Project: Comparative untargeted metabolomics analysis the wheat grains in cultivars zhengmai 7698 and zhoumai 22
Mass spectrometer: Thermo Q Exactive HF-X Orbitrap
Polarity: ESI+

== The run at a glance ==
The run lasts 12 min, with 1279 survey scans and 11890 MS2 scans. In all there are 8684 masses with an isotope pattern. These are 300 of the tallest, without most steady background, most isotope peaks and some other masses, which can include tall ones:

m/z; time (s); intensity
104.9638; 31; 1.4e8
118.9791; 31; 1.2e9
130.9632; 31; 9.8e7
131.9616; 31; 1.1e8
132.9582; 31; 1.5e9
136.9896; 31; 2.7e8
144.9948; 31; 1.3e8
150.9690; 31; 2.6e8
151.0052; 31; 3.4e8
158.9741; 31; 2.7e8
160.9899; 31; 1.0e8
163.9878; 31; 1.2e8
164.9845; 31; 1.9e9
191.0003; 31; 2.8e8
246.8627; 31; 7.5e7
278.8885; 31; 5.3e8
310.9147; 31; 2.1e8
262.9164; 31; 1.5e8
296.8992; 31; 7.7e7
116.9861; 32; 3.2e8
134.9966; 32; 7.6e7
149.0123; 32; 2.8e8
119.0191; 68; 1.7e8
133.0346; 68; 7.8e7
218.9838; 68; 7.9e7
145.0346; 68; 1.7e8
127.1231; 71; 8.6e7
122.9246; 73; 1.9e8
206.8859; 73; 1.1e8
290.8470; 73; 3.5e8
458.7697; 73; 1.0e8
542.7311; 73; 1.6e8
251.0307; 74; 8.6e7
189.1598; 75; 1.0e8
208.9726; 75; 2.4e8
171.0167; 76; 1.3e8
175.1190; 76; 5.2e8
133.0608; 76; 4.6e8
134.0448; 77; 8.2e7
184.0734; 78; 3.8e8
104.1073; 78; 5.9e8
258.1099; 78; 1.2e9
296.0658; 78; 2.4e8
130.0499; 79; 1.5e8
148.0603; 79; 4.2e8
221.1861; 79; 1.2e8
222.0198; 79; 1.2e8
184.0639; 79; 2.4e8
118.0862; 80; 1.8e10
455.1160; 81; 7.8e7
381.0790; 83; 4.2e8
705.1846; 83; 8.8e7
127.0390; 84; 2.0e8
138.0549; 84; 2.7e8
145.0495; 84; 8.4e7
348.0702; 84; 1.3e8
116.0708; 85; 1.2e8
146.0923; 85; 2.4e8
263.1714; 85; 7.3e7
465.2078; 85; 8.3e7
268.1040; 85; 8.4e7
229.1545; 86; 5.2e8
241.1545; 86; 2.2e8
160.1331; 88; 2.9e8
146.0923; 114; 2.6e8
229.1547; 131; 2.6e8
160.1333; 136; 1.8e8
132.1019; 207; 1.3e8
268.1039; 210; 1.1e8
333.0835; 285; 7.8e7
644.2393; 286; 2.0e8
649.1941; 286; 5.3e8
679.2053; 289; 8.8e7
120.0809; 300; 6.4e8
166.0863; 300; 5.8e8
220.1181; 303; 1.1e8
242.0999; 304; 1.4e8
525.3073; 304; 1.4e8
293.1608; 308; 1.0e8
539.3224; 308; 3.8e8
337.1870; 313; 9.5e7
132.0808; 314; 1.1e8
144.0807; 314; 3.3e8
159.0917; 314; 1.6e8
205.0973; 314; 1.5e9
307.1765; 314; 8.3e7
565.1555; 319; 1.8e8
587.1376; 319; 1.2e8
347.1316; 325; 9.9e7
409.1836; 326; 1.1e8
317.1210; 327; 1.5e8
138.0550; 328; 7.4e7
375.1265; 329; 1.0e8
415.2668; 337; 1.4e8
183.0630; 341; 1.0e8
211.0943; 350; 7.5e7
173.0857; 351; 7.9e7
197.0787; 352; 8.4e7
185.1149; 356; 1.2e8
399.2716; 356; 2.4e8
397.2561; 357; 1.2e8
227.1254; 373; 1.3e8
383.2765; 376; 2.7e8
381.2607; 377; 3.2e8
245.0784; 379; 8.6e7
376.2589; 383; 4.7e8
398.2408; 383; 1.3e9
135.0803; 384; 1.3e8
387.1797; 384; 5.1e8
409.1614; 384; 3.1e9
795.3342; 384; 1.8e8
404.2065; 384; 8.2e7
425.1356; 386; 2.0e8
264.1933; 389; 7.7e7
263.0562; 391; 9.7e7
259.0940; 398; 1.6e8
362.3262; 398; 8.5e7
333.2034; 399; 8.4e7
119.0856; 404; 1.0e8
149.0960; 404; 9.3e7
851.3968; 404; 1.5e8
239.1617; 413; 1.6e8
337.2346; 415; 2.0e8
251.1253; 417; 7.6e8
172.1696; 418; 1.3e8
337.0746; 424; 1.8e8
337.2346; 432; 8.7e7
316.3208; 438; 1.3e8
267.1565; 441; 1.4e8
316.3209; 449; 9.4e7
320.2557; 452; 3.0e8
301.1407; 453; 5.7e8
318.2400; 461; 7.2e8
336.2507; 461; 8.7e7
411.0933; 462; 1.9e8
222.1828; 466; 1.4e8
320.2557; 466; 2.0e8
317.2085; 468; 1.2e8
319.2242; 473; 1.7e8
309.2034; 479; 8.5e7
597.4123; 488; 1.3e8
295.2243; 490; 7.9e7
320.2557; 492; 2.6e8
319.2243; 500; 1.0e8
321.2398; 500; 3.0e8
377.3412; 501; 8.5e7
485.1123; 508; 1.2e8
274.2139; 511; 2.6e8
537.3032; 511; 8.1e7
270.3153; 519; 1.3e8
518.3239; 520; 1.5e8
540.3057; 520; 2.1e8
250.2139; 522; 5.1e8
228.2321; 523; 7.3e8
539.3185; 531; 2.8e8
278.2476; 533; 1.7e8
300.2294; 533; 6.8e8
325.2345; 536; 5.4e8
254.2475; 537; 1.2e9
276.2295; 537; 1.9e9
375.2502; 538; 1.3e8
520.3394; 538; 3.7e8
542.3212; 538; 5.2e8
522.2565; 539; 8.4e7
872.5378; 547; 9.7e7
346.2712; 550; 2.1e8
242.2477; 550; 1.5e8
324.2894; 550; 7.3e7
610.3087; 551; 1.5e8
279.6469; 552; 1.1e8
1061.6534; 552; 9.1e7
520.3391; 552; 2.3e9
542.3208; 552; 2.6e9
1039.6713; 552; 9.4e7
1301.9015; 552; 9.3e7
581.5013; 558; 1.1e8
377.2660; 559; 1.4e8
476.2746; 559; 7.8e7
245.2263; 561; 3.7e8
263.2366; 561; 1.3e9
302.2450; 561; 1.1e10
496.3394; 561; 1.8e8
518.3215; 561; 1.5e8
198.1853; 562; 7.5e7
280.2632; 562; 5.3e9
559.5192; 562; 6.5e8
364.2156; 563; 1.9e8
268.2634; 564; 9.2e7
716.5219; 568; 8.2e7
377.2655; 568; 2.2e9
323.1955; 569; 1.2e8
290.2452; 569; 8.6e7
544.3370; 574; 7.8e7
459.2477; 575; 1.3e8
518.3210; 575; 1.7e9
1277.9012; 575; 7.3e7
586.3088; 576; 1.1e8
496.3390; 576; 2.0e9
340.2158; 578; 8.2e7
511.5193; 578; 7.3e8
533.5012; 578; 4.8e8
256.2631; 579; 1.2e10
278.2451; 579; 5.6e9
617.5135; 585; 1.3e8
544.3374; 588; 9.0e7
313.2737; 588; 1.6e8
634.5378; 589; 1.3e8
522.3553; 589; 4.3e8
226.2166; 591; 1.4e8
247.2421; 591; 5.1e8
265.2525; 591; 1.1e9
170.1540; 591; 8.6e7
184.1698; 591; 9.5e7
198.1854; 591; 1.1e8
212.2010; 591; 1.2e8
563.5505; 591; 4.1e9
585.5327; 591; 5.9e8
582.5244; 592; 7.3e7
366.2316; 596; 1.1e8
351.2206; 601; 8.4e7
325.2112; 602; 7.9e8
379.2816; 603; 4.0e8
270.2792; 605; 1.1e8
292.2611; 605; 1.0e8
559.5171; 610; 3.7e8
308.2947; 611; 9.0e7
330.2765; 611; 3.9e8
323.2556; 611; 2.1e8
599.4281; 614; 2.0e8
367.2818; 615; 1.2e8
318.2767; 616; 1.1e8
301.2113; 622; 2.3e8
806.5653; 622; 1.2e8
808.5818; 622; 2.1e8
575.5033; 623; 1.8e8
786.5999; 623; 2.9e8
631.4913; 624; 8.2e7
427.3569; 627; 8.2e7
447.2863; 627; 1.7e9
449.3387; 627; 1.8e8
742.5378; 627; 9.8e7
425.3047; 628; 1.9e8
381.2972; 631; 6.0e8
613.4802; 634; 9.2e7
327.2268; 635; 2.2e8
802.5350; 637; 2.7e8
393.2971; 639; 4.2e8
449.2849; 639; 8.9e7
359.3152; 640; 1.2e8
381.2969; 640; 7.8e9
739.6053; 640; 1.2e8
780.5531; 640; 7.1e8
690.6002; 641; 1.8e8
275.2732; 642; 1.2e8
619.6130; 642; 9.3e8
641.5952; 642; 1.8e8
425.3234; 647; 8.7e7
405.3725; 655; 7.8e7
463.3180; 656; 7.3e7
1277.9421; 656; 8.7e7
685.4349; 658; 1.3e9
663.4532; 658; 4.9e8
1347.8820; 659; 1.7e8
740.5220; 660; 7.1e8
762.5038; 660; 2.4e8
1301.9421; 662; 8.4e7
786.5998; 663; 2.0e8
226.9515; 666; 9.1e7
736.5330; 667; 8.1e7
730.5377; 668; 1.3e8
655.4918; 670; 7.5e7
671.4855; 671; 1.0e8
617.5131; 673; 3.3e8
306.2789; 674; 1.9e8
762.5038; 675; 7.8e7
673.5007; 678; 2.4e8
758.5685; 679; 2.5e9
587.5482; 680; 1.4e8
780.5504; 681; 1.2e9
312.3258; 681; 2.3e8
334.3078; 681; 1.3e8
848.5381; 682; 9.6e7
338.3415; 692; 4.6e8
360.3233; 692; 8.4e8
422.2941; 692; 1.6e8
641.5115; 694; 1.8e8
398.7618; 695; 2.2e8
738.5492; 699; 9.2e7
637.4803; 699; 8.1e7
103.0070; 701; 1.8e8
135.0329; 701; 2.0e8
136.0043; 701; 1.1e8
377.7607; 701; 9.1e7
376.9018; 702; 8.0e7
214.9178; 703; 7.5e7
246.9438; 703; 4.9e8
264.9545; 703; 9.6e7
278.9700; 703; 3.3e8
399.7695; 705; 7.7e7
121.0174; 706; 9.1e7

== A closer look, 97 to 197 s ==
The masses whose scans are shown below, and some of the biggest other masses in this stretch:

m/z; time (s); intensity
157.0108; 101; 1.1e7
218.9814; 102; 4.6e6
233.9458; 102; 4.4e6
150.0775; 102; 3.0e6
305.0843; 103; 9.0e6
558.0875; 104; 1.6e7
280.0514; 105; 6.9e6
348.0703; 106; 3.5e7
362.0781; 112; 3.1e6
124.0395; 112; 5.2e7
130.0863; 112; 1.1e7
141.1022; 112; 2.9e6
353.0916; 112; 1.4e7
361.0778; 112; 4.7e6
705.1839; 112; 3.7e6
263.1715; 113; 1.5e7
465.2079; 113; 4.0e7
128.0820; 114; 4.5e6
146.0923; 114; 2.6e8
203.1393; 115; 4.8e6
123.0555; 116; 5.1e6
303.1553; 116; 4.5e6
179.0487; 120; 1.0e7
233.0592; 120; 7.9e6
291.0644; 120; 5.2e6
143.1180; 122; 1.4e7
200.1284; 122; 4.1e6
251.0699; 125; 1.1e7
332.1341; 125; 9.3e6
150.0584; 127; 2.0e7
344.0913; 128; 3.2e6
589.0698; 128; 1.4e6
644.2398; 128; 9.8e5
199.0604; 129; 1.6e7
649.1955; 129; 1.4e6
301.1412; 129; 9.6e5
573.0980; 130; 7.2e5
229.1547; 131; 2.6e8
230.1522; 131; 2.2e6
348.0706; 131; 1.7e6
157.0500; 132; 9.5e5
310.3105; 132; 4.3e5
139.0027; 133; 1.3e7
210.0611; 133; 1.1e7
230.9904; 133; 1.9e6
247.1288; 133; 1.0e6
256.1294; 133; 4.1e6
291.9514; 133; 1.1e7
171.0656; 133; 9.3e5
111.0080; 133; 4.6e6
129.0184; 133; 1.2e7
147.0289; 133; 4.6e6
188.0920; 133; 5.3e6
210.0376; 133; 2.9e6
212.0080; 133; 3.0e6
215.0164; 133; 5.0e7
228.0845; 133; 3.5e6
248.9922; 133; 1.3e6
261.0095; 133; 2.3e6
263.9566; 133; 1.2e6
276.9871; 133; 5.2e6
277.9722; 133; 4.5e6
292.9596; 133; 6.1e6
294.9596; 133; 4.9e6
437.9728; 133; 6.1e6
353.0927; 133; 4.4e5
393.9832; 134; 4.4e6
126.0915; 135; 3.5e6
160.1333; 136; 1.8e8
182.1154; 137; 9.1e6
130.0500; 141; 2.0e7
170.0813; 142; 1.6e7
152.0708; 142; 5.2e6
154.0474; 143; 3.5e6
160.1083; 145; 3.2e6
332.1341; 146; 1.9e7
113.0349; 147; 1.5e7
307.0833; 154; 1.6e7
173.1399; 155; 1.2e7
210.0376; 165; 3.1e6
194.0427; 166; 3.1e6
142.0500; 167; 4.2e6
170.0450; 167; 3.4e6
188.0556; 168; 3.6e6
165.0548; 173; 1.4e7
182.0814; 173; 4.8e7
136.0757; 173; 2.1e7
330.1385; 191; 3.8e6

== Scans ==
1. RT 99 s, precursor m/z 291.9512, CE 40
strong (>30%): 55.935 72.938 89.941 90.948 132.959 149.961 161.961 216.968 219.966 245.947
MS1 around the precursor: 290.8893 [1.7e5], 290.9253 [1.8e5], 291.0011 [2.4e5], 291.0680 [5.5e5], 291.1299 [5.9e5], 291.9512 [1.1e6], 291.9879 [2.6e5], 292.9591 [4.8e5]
Likely inorganic or metal-containing ion.

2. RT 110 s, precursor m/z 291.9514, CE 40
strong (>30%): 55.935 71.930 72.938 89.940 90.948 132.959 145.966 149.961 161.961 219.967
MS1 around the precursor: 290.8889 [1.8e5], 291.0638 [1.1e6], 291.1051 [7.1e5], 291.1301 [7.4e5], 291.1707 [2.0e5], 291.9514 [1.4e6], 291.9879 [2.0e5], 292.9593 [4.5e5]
Likely inorganic or metal-containing ion.

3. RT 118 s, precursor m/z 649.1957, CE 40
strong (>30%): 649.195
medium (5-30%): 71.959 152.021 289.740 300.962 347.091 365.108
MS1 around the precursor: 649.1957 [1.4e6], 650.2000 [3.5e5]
Ion formula C25H38NaO18+; adduct and structure open. This scan alone may not settle the call.

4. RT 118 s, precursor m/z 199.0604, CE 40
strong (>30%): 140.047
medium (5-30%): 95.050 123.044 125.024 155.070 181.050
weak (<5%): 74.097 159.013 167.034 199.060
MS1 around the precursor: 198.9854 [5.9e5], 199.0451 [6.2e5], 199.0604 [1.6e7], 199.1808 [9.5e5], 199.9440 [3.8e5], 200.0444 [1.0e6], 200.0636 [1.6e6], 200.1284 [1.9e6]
C9H10O5, seen as [M+H]+. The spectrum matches Syringic acid, COc1cc(C(=O)O)cc(OC)c1O (MSI level 2).
Assigned peaks:
- m/z 199.060 C9H11O5+ (precursor)
- m/z 181.050 C9H9O4+ (loss of H2O)
- m/z 167.034 C8H7O4+ (loss of CH4O)
- m/z 155.070 C8H11O3+ (loss of CO2)
- m/z 140.047 C7H8O3+•
- m/z 125.024 C6H5O3+ (loss of C3H6O2)
- m/z 123.044 C7H7O2+ (loss of C2H4O3)
- m/z 95.050 C6H7O+

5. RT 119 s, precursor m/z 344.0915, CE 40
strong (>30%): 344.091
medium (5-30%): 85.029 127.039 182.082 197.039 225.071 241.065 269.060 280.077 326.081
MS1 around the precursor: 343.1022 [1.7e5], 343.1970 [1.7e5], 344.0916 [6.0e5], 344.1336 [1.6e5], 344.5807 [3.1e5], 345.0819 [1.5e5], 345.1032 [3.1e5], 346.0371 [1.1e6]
Ion formula probably C13H18N3O6S+. This scan alone may not settle the call.
Assigned peaks:
- m/z 344.091 C13H18N3O6S+ (precursor)
- m/z 326.081 C13H16N3O5S+ (loss of H2O)
- m/z 280.077 C12H14N3O3S+ (loss of CH2O2 + H2O)
- m/z 269.060 C11H13N2O4S+ (loss of C2H5NO2)
- m/z 241.065 C10H13N2O3S+
- m/z 225.071 C10H13N2O2S+
- m/z 197.039 C8H9N2O2S+
- m/z 182.082 C9H12NO3+
- m/z 127.039 C6H7O3+
- m/z 85.029 C4H5O2+

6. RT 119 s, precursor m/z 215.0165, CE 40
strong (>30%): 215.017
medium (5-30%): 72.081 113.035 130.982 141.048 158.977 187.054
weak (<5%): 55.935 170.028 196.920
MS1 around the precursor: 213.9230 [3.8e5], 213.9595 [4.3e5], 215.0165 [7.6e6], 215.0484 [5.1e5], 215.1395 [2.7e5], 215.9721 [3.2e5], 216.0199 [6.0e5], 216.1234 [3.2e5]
Ion formula C6H8NaO7+; adduct and structure open. This scan alone may not settle the call.

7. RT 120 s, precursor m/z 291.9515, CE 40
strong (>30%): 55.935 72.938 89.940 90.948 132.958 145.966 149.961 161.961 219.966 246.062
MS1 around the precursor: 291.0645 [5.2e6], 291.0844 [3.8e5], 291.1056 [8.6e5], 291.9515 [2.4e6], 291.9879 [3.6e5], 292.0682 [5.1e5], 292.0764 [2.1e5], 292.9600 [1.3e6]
Likely inorganic or metal-containing ion.

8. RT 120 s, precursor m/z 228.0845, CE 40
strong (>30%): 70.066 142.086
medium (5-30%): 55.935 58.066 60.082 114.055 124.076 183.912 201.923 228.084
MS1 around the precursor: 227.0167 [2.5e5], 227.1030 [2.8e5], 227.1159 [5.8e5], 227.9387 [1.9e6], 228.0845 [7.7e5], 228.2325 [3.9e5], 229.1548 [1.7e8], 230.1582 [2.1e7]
Ion formula C8H15NNaO5+; adduct and structure open. Another ion of the same compound would help confirm this.
Assigned peaks:
- m/z 228.084 C8H15NNaO5+ (precursor)
- m/z 142.086 C7H12NO2+ (loss of CH3NaO3)
- m/z 124.076 C7H10NO+
- m/z 114.055 C5H8NO2+
- m/z 70.066 C4H8N+
- m/z 60.082 C3H10N+
- m/z 58.066 C3H8N+

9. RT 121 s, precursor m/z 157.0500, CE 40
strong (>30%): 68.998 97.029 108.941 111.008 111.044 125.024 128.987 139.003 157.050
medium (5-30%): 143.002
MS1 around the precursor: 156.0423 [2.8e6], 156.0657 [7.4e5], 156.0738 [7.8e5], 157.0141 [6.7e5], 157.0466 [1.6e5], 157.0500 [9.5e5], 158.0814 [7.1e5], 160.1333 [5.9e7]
Precursor loses CH4O to 125.024, CH2O2 to 111.044, C2H6O to 111.008, C2H4O2 to 97.029. By mass alone: 125.024 C6H5O3+, 111.044 C6H7O2+, 111.008 C5H3O3+, 97.029 C5H5O2+. No confident formula. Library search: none. The spectrum may be mixed.

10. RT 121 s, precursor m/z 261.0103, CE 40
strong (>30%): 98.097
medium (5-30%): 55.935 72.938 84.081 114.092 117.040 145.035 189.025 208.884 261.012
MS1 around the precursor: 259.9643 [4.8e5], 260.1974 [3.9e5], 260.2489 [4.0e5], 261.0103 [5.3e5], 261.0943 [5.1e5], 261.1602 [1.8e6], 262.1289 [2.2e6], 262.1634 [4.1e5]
No confident formula. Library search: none. The spectrum may be mixed.

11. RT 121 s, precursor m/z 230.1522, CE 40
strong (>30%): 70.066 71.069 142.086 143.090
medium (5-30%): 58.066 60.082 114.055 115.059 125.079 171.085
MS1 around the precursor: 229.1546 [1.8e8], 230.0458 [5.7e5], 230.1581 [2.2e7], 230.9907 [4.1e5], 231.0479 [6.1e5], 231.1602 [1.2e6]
By mass alone: 70.066 C4H8N+, 60.082 C3H10N+, 58.066 C3H8N+. Often a marker: 70.066 (proline immonium); isomers are possible. No confident formula. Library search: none. The spectrum may be mixed.

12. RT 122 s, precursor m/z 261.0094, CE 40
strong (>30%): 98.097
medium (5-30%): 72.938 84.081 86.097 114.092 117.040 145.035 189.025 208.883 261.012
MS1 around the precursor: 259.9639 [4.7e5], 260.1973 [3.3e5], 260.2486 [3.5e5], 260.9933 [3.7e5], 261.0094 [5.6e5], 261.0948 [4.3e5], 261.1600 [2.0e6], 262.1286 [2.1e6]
No confident formula. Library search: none. The spectrum may be mixed.

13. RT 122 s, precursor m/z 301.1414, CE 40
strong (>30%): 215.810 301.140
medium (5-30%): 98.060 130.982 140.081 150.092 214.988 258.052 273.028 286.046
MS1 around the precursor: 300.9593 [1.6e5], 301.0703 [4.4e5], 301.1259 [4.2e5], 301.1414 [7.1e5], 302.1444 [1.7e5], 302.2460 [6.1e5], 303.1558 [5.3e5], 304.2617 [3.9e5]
By mass alone: 150.092 C9H12NO+. No confident formula. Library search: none. The spectrum may be mixed.

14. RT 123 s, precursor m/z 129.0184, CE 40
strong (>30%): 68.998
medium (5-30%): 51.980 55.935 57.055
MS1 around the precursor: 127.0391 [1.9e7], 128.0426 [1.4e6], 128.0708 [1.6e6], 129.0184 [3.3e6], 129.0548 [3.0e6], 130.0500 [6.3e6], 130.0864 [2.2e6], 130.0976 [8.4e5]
Ion formula C5H5O4+; adduct and structure open.
Assigned peaks:
- m/z 68.998 C3HO2+ (loss of C2H4O2)

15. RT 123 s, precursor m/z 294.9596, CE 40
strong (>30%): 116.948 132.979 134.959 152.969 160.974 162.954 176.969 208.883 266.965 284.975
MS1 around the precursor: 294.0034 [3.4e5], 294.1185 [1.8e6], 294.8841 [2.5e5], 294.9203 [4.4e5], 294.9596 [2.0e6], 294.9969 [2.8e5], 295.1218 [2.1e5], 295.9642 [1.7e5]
Likely inorganic or metal-containing ion.

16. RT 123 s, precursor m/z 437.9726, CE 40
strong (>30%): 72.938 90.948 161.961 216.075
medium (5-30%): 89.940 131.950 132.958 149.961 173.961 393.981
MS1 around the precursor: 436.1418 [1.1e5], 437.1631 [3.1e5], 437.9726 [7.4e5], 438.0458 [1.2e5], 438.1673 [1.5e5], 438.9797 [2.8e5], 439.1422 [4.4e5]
Likely inorganic or metal-containing ion.

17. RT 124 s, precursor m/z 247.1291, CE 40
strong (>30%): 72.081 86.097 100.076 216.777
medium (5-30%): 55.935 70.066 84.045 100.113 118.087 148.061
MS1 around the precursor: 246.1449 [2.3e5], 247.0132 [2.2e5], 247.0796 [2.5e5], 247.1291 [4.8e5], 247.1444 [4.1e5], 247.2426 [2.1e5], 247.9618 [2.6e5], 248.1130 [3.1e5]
Ion formula probably C10H19N2O5+. Class: Carboxylic acids and derivatives. This scan alone may not settle the call. The spectrum may be mixed.
Candidates for C10H18N2O5 [M+H]+, with the chance of each:
- 0.15 gamma-glutamylvaline, CC(C)C(NC(=O)CCC(N)C(=O)O)C(=O)O
- 0.06 2-amino-5-[[(1S)-1-carboxybutyl]amino]-5-oxopentanoic acid, CCCC(NC(=O)CCC(N)C(=O)O)C(=O)O
- 0.03 Val-Glu, CC(C)C(N)C(=O)NC(CCC(=O)O)C(=O)O
- 0.76 something else
Assigned peaks:
- m/z 148.061 C5H10NO4+ (loss of C5H9NO)
- m/z 118.087 C5H12NO2+
- m/z 100.113 C6H14N+
- m/z 100.076 C5H10NO+
- m/z 86.097 C5H12N+
- m/z 84.045 C4H6NO+
- m/z 72.081 C4H10N+
- m/z 70.066 C4H8N+

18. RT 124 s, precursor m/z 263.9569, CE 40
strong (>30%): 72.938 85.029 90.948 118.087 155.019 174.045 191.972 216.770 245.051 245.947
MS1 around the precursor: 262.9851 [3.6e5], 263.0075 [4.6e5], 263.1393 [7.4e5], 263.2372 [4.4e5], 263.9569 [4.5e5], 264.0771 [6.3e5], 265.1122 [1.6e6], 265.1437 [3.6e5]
Likely inorganic or metal-containing ion. This scan alone may not settle the call. The spectrum may be mixed.

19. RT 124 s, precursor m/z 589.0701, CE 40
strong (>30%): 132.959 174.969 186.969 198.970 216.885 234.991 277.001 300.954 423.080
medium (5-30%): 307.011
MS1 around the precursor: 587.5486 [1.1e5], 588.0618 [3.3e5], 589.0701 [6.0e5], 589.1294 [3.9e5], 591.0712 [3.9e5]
No confident formula. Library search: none.

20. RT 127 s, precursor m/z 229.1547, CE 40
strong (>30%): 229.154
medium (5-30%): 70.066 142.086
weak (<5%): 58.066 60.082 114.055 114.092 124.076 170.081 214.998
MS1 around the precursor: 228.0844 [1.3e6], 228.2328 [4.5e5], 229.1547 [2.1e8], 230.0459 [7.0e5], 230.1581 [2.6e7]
Ion formula C11H21N2O3+; adduct and structure open. Class: Carboxylic acids and derivatives.
Assigned peaks:
- m/z 229.154 C11H21N2O3+ (precursor)
- m/z 170.081 C8H12NO3+ (loss of C3H9N)
- m/z 142.086 C7H12NO2+ (loss of C4H9NO)
- m/z 124.076 C7H10NO+
- m/z 114.092 C6H12NO+
- m/z 114.055 C5H8NO2+
- m/z 70.066 C4H8N+
- m/z 60.082 C3H10N+
- m/z 58.066 C3H8N+

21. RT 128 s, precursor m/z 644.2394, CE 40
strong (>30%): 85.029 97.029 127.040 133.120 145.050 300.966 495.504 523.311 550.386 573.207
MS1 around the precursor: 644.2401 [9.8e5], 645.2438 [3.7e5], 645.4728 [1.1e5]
Ion formula probably C25H42NO18+.

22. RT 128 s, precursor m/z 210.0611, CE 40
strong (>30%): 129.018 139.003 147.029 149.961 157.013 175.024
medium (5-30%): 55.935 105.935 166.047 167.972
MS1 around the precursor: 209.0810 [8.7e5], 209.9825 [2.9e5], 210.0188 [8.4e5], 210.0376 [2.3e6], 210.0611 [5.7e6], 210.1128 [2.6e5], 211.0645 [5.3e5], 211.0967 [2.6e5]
Comes out with scan 6, and together they fit one molecule, C6H8O7, as [M+Na]+ there and [M+NH4]+ here. Tentatively Citric acid, O=C(O)CC(O)(CC(=O)O)C(=O)O or a related isomer (C6H8O7, [M+NH4]+).
Candidates for C6H8O7 [M+NH4]+, with the chance of each:
- 0.26 Citric acid, O=C(O)CC(O)(CC(=O)O)C(=O)O
- 0.74 something else
Assigned peaks:
- m/z 175.024 C6H7O6+ (loss of H2O + NH3)
- m/z 157.013 C6H5O5+ (loss of 2 H2O + NH3)
- m/z 147.029 C5H7O5+ (loss of CH5NO2)
- m/z 129.018 C5H5O4+

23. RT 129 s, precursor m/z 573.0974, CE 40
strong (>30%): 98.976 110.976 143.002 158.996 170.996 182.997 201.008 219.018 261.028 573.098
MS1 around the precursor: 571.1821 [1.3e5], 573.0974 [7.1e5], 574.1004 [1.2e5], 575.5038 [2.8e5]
No confident formula. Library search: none.

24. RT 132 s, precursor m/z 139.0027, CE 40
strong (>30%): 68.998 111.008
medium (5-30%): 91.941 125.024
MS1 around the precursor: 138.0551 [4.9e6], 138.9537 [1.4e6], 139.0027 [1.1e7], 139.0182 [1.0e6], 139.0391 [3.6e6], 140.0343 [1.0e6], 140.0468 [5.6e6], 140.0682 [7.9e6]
Ion formula C6H3O4+; adduct and structure open.
Assigned peaks:
- m/z 111.008 C5H3O3+ (loss of CO)
- m/z 68.998 C3HO2+ (loss of C3H2O2)

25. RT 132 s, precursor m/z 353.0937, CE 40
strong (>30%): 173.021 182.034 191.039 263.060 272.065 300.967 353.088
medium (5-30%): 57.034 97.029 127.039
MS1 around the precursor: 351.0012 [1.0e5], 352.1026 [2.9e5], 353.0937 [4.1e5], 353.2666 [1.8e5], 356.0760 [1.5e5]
By mass alone: 97.029 C5H5O2+, 57.034 C3H5O+. No confident formula. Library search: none.

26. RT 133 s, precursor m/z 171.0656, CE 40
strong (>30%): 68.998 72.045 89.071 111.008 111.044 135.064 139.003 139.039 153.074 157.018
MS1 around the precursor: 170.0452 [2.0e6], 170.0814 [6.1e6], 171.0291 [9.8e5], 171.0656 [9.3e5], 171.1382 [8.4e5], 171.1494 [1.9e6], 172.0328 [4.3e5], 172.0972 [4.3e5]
Ion formula probably C8H11O4+. This scan alone may not settle the call. The spectrum may be mixed.

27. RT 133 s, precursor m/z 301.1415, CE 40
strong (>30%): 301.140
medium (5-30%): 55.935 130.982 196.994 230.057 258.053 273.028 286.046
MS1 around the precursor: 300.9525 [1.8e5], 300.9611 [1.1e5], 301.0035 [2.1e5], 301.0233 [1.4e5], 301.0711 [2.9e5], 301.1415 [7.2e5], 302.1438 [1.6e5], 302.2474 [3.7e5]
Ion formula probably C16H22NaO4+. Another ion of the same compound would help confirm this. The spectrum may be mixed.

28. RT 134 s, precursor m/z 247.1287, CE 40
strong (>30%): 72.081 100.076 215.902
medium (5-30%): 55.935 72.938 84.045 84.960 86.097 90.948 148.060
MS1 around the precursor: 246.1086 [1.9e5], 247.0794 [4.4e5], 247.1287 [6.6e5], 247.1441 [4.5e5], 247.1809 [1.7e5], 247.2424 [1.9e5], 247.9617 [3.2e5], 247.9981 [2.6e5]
Tentatively Val-Glu, CC(C)C(N)C(=O)NC(CCC(=O)O)C(=O)O or a related isomer (C10H18N2O5, [M+H]+). Class: Carboxylic acids and derivatives. The spectrum may be mixed.
Candidates for C10H18N2O5 [M+H]+, with the chance of each:
- 0.35 Val-Glu, CC(C)C(N)C(=O)NC(CCC(=O)O)C(=O)O
- 0.13 gamma-glutamylvaline, CC(C)C(NC(=O)CCC(N)C(=O)O)C(=O)O
- 0.52 something else
Assigned peaks:
- m/z 148.060 C5H10NO4+ (loss of C5H9NO)
- m/z 100.076 C5H10NO+
- m/z 86.097 C5H12N+
- m/z 84.045 C4H6NO+
- m/z 72.081 C4H10N+

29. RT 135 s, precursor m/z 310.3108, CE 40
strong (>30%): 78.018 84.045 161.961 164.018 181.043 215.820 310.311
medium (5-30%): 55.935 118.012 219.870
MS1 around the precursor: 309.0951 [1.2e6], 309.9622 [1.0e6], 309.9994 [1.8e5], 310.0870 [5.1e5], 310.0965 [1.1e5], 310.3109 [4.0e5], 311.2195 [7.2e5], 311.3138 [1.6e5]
By mass alone: 84.045 C4H6NO+. Often a marker: 84.045 (glutamate or glutamine fragment); isomers are possible. No confident formula. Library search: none. The spectrum may be mixed.

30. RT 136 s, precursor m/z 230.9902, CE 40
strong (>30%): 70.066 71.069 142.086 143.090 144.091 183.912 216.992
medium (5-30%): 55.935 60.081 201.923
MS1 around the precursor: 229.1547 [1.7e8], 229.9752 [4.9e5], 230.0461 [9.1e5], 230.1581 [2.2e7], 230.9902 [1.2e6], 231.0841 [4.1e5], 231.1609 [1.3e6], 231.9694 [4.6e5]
Appears at about the same time as scan 22, and the two masses fit one molecule, C6H8O7, as [M+NH4]+ there and [M+K]+ here. Going by this scan only: No confident formula. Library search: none. The spectrum may be mixed.

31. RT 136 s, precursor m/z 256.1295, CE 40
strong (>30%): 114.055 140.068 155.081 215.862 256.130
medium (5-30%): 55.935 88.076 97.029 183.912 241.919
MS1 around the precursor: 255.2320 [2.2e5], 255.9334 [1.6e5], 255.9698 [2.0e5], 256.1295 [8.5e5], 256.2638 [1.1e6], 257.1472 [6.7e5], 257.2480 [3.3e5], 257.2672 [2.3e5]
Ion formula C11H18N3O4+; adduct and structure open. Class: Carboxylic acids and derivatives. This scan alone may not settle the call. The spectrum may be mixed.
Assigned peaks:
- m/z 256.130 C11H18N3O4+ (precursor)
- m/z 155.081 C7H11N2O2+
- m/z 114.055 C5H8NO2+
- m/z 97.029 C5H5O2+
- m/z 88.076 C4H10NO+

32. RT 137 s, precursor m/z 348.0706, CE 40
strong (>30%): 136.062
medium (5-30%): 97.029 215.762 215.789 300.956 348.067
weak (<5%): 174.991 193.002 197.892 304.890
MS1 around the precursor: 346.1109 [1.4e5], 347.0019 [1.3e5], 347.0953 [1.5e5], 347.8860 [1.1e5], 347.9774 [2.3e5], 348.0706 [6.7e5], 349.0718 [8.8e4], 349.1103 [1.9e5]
Tentatively adenosine 5'-monophosphate, Nc1ncnc2c1ncn2C1OC(COP(=O)(O)O)C(O)C1O or a related isomer (C10H14N5O7P, [M+H]+). This scan alone may not settle the call.
Candidates for C10H14N5O7P [M+H]+, with the chance of each:
- 0.25 adenosine 5'-monophosphate, Nc1ncnc2c1ncn2C1OC(COP(=O)(O)O)C(O)C1O
- 0.15 2'-Adenylic acid, Nc1ncnc2c1ncn2C1OC(CO)C(O)C1OP(=O)(O)O
- 0.15 3'-AMP, Nc1ncnc2c1ncn2C1OC(CO)C(OP(=O)(O)O)C1O
- 0.05 Alpha-adenosine monophosphate, Nc1ncnc2ncn(C3OC(COP(=O)(O)O)C(O)C3O)c12
- 0.40 something else
Assigned peaks:
- m/z 136.062 C5H6N5+
- m/z 97.029 C5H5O2+

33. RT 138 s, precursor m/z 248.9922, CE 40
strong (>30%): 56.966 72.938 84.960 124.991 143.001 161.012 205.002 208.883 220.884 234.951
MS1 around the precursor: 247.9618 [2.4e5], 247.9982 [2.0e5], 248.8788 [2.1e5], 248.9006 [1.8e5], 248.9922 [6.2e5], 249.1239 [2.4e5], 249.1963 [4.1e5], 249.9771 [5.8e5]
Precursor loses CO2 to 205.002. No confident formula. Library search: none. The spectrum may be mixed.

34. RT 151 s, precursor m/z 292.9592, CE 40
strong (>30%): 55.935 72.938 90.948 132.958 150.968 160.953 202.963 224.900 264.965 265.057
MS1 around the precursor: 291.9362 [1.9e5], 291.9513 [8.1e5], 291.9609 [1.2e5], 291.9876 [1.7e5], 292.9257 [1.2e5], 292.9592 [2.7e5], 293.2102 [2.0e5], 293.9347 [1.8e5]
Likely inorganic or metal-containing ion. The spectrum may be mixed.

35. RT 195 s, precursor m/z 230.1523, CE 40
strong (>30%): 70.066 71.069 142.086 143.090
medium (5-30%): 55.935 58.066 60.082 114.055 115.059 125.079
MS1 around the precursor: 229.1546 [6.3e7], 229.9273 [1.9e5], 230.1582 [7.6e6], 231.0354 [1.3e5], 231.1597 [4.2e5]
By mass alone: 114.055 C5H8NO2+, 70.066 C4H8N+, 60.082 C3H10N+, 58.066 C3H8N+. Often a marker: 70.066 (proline immonium); isomers are possible. No confident formula. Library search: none. The spectrum may be mixed.

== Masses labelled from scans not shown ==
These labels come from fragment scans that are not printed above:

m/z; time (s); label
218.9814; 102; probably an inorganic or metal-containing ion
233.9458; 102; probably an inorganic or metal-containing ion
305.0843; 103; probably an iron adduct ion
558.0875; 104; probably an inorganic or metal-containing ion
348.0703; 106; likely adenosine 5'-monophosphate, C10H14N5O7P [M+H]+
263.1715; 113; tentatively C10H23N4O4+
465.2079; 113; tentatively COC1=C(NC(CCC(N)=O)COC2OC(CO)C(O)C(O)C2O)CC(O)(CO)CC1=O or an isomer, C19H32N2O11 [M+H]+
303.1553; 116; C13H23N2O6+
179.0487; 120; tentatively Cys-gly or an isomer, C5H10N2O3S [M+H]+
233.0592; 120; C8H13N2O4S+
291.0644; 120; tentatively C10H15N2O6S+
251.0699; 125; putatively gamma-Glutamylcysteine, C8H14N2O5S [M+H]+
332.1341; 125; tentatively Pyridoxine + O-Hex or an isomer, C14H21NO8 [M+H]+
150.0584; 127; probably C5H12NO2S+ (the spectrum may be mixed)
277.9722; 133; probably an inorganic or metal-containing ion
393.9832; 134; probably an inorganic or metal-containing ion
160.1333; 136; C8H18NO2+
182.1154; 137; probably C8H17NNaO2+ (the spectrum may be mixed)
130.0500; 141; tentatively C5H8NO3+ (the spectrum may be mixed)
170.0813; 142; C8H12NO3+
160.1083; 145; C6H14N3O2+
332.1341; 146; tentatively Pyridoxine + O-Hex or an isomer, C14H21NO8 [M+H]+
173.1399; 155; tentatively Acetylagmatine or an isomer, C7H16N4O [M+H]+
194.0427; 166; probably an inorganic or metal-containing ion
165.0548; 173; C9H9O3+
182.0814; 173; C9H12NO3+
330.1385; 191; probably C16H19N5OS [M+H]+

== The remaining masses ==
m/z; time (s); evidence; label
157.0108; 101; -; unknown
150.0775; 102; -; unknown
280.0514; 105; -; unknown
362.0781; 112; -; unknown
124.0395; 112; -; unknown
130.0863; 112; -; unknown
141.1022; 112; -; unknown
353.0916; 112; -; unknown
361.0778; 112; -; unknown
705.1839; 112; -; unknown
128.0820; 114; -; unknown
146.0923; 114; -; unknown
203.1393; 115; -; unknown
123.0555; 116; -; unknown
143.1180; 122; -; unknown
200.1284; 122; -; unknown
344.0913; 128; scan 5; tentatively C13H18N3O6S+
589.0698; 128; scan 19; unknown
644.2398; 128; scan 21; tentatively C25H42NO18+
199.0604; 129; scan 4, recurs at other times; putatively Syringic acid, C9H10O5 [M+H]+ (perhaps background, or a peak's tail)
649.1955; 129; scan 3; probably C25H38NaO18+
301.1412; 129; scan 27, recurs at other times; tentatively C16H22NaO4+ (the spectrum may be mixed) (perhaps background, or a peak's tail)
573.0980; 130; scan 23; unknown
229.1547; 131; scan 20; C11H21N2O3+
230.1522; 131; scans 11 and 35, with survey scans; probably an isotope peak of 229.1547
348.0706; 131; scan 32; tentatively adenosine 5'-monophosphate or an isomer, C10H14N5O7P [M+H]+
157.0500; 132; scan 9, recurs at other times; unknown (perhaps background, or a peak's tail)
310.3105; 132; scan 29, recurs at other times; unknown (perhaps background, or a peak's tail)
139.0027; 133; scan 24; C6H3O4+
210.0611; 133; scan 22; tentatively Citric acid or an isomer, C6H8O7 [M+NH4]+
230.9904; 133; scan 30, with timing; probably [M+K]+ of the molecule that gives 210.0611 (tentatively Citric acid or an isomer)
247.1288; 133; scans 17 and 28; tentatively Val-Glu or an isomer, C10H18N2O5 [M+H]+ (the spectrum may be mixed)
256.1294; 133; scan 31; probably C11H18N3O4+ (the spectrum may be mixed)
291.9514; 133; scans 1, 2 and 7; probably an inorganic or metal-containing ion
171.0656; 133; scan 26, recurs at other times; tentatively C8H11O4+ (the spectrum may be mixed) (perhaps background, or a peak's tail)
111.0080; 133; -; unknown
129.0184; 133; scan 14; C5H5O4+
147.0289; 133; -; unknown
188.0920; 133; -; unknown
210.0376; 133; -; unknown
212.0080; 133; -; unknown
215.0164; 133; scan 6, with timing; probably [M+Na]+ of the molecule that gives 210.0611 (tentatively Citric acid or an isomer)
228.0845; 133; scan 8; probably C8H15NNaO5+
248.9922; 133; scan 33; unknown
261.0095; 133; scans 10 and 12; unknown
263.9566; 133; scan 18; probably an inorganic or metal-containing ion
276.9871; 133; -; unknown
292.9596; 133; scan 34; probably an inorganic or metal-containing ion
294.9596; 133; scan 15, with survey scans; probably an isotope peak of 292.9596
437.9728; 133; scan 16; probably an inorganic or metal-containing ion
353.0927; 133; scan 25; unknown
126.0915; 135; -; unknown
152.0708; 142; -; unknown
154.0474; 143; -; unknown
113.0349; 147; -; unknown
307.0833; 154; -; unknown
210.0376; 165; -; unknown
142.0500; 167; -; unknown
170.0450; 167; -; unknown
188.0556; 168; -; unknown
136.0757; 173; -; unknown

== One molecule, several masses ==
- At 133 s, 3 masses probably come from one molecule, tentatively Citric acid or an isomer (C6H8O7): 210.0611 [M+NH4]+, 215.0164 [M+Na]+ and 230.9904 [M+K]+.